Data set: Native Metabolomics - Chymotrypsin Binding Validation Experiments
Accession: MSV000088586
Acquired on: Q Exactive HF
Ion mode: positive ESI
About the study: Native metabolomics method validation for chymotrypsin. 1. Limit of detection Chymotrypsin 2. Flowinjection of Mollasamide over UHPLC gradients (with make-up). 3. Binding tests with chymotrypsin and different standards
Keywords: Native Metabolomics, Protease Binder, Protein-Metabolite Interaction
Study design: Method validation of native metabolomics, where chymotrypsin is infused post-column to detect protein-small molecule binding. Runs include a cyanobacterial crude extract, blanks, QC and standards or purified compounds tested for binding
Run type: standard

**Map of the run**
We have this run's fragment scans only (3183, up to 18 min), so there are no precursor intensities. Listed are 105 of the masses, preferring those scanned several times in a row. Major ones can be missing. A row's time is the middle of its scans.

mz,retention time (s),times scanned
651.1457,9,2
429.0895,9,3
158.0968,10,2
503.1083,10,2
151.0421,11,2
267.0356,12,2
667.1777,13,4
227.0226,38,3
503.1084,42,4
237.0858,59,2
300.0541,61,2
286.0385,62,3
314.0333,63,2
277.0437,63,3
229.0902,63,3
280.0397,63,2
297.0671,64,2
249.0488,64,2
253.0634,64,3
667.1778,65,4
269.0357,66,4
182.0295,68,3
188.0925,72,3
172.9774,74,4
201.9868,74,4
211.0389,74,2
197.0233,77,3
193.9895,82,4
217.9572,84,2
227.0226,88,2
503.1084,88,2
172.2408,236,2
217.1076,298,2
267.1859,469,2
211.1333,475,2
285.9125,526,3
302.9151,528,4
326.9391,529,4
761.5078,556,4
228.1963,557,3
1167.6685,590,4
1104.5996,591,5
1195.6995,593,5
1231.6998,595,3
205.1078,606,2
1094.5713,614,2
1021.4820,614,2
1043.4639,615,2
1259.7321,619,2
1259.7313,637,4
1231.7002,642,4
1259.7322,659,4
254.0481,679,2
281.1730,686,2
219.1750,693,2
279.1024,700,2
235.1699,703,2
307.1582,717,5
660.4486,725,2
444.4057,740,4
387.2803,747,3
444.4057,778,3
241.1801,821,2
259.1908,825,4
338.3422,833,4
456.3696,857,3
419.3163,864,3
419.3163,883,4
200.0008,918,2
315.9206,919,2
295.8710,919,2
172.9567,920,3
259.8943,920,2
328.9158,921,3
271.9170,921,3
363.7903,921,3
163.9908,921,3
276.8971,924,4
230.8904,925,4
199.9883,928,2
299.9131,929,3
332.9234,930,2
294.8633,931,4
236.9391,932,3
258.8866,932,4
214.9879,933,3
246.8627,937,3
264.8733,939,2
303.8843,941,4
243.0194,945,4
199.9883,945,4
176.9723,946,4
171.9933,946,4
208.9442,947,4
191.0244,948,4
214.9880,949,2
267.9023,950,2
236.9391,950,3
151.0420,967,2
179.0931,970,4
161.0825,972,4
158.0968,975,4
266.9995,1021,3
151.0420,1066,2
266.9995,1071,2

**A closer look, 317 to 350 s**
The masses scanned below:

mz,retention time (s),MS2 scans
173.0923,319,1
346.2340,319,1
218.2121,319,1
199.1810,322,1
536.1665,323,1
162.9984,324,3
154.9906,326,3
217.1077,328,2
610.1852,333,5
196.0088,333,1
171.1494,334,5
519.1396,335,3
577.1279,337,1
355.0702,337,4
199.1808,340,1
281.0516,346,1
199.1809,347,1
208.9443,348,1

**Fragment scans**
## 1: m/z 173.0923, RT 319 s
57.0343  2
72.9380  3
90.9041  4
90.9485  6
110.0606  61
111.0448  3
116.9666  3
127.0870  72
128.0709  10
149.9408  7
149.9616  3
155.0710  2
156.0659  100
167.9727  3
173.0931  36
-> The ion is C7H13N2O3+.
Peak formulas, by exact mass: 110.0606 C6H8NO+; 127.0870 C6H11N2O+; 128.0709 C6H10NO2+; 156.0659 C7H10NO3+; 173.0931 precursor

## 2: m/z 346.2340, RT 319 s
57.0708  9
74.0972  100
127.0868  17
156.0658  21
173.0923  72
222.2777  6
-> Best ion formula, uncertain: C16H32N3O5+.
Peak formulas, by exact mass: 57.0708 C4H9+; 74.0972 C4H12N+; 127.0868 C6H11N2O+; 156.0658 C7H10NO3+; 173.0923 C7H13N2O3+

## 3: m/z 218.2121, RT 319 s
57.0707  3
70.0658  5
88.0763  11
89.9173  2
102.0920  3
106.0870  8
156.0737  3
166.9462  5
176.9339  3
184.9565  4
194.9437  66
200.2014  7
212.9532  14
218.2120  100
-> C12H28NO2+; most likely C12H24O2 as [M+NH4]+. No structure assigned.

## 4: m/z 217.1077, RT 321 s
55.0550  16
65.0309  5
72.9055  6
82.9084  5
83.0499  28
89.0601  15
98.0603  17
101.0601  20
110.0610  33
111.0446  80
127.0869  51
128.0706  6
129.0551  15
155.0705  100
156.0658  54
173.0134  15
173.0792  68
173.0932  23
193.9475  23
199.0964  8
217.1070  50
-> Best ion formula, uncertain: C10H17O5+.

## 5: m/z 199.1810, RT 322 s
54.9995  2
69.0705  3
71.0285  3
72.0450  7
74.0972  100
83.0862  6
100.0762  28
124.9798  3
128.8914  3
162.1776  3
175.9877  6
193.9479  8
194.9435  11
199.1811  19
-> C11H23N2O+; most likely C11H22N2O as [M+H]+. No structure assigned. Class: Organic carbonic acids and derivatives.
Peak formulas, by exact mass: 72.0450 C3H6NO+; 74.0972 C4H12N+; 83.0862 C6H11+; 100.0762 C5H10NO+; 199.1811 precursor
Possible structures for C11H22N2O [M+H]+ (probability): 3-cyclohexyl-1,1-diethylurea, CCN(CC)C(=O)NC1CCCCC1 (0.20); other (0.80)

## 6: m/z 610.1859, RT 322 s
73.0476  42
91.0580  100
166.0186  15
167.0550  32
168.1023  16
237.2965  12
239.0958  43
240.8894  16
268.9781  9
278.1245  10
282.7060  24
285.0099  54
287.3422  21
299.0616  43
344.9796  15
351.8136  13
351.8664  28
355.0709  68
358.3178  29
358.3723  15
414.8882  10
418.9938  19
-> Reads as siloxane background ion. This scan alone may not settle the call.

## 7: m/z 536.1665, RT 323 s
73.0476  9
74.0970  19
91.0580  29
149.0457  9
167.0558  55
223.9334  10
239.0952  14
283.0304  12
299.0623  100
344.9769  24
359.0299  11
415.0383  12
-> Reads as siloxane background ion.

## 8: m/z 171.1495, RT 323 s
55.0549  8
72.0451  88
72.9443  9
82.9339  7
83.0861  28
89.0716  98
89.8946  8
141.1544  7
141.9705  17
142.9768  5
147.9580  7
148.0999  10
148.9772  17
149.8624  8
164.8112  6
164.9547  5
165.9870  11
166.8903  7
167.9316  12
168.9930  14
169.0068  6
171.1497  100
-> C9H19N2O+; most likely C9H18N2O as [M+H]+. No structure assigned.
Peak formulas, by exact mass: 55.0549 C4H7+; 72.0451 C3H6NO+; 83.0861 C6H11+; 89.0716 C3H9N2O+; 171.1497 precursor
Possible structures for C9H18N2O [M+H]+ (probability): 3-Cyclohexyl-1,1-dimethylurea, CN(C)C(=O)NC1CCCCC1 (0.13); other (0.87)

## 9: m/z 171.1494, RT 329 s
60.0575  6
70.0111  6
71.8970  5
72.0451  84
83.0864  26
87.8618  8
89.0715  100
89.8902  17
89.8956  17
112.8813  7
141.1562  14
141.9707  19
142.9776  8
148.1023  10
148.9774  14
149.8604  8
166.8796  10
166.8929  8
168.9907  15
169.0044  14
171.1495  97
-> C9H19N2O+; most likely C9H18N2O as [M+H]+. No structure assigned.
Peak formulas, by exact mass: 72.0451 C3H6NO+; 83.0864 C6H11+; 89.0715 C3H9N2O+; 171.1495 precursor
Possible structures for C9H18N2O [M+H]+ (probability): 3-Cyclohexyl-1,1-dimethylurea, CN(C)C(=O)NC1CCCCC1 (0.17); other (0.83)

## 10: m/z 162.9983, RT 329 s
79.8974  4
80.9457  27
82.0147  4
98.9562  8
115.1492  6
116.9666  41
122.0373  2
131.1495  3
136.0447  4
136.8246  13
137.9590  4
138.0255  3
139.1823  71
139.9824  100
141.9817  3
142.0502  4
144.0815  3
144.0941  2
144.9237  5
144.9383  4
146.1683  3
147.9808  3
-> Reads as inorganic or metal-containing ion.

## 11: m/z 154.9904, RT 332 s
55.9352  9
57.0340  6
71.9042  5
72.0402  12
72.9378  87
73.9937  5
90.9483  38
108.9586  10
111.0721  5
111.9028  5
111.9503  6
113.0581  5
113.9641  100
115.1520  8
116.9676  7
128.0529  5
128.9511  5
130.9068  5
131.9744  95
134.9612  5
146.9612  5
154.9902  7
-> Reads as inorganic or metal-containing ion.

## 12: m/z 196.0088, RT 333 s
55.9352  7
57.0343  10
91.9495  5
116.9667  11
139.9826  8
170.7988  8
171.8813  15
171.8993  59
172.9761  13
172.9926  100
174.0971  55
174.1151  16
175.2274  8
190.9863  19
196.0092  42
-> Reads as inorganic or metal-containing ion. This scan alone may not settle the call.

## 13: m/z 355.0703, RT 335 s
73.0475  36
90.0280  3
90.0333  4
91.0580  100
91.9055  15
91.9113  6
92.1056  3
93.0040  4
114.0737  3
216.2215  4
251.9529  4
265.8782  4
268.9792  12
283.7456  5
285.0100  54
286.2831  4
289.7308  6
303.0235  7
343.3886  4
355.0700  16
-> Reads as siloxane background ion.

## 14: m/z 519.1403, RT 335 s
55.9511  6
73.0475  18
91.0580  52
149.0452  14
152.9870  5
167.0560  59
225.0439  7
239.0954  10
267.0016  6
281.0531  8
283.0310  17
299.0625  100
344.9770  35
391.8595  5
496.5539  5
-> Reads as siloxane background ion.

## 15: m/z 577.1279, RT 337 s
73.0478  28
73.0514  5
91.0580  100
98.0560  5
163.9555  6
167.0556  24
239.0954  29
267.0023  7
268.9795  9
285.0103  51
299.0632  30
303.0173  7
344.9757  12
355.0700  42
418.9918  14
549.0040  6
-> Reads as siloxane background ion.

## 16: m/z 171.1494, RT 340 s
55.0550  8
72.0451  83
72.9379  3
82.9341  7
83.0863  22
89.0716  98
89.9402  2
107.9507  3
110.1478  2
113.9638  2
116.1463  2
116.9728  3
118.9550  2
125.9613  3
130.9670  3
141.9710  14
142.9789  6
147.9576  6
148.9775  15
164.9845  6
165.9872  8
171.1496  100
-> C9H19N2O+; most likely C9H18N2O as [M+H]+. No structure assigned.
Peak formulas, by exact mass: 55.0550 C4H7+; 72.0451 C3H6NO+; 83.0863 C6H11+; 89.0716 C3H9N2O+; 171.1496 precursor
Possible structures for C9H18N2O [M+H]+ (probability): 3-Cyclohexyl-1,1-dimethylurea, CN(C)C(=O)NC1CCCCC1 (0.27); other (0.73)

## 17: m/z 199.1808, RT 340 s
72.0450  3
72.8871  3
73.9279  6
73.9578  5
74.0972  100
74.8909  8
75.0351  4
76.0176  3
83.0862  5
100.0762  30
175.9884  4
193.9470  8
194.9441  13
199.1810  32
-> C11H23N2O+; most likely C11H22N2O as [M+H]+. No structure assigned.
Peak formulas, by exact mass: 74.0972 C4H12N+; 83.0862 C6H11+; 100.0762 C5H10NO+; 199.1810 precursor
Possible structures for C11H22N2O [M+H]+ (probability): 3-cyclohexyl-1,1-diethylurea, CCN(CC)C(=O)NC1CCCCC1 (0.20); other (0.80)

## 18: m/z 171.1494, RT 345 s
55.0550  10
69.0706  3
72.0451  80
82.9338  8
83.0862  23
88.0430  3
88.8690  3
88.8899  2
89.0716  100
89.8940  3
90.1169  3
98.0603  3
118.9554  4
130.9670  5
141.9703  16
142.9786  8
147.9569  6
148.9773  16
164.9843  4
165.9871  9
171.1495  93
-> C9H19N2O+; most likely C9H18N2O as [M+H]+. No structure assigned.
Peak formulas, by exact mass: 55.0550 C4H7+; 72.0451 C3H6NO+; 83.0862 C6H11+; 89.0716 C3H9N2O+; 171.1495 precursor
Possible structures for C9H18N2O [M+H]+ (probability): 3-Cyclohexyl-1,1-dimethylurea, CN(C)C(=O)NC1CCCCC1 (0.27); other (0.73)

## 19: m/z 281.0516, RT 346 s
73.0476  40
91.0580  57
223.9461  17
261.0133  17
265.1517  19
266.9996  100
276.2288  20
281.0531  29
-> Reads as siloxane background ion.

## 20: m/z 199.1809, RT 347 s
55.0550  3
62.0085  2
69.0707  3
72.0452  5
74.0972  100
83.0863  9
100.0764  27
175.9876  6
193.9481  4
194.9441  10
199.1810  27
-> C11H23N2O+; most likely C11H22N2O as [M+H]+. No structure assigned. Class: Organic carbonic acids and derivatives.
Peak formulas, by exact mass: 72.0452 C3H6NO+; 74.0972 C4H12N+; 83.0863 C6H11+; 100.0764 C5H10NO+; 199.1810 precursor
Possible structures for C11H22N2O [M+H]+ (probability): 3-cyclohexyl-1,1-diethylurea, CCN(CC)C(=O)NC1CCCCC1 (0.20); other (0.80)

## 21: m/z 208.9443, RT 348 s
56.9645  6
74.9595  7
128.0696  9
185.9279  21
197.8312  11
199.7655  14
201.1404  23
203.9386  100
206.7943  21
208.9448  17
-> Reads as inorganic or metal-containing ion.

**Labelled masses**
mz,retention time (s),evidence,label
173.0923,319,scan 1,C7H13N2O3+
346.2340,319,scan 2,tentatively C16H32N3O5+
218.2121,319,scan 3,probably C12H24O2 [M+NH4]+
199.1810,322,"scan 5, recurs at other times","probably C11H22N2O [M+H]+ (perhaps background, or a peak's tail)"
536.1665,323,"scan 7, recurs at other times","probably a siloxane background ion (perhaps background, or a peak's tail)"
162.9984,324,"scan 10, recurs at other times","probably an inorganic or metal-containing ion (perhaps background, or a peak's tail)"
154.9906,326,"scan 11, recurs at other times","probably an inorganic or metal-containing ion (perhaps background, or a peak's tail)"
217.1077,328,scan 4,tentatively C10H17O5+
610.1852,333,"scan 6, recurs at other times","probably a siloxane background ion (perhaps background, or a peak's tail)"
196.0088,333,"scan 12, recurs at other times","probably an inorganic or metal-containing ion (perhaps background, or a peak's tail)"
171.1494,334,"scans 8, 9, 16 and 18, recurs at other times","probably C9H18N2O [M+H]+ (perhaps background, or a peak's tail)"
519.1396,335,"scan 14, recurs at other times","probably a siloxane background ion (perhaps background, or a peak's tail)"
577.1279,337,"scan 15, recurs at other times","probably a siloxane background ion (perhaps background, or a peak's tail)"
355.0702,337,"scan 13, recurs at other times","probably a siloxane background ion (perhaps background, or a peak's tail)"
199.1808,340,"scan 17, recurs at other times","probably C11H22N2O [M+H]+ (perhaps background, or a peak's tail)"
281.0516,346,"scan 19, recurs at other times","probably a siloxane background ion (perhaps background, or a peak's tail)"
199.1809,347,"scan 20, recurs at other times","probably C11H22N2O [M+H]+ (perhaps background, or a peak's tail)"
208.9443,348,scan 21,probably an inorganic or metal-containing ion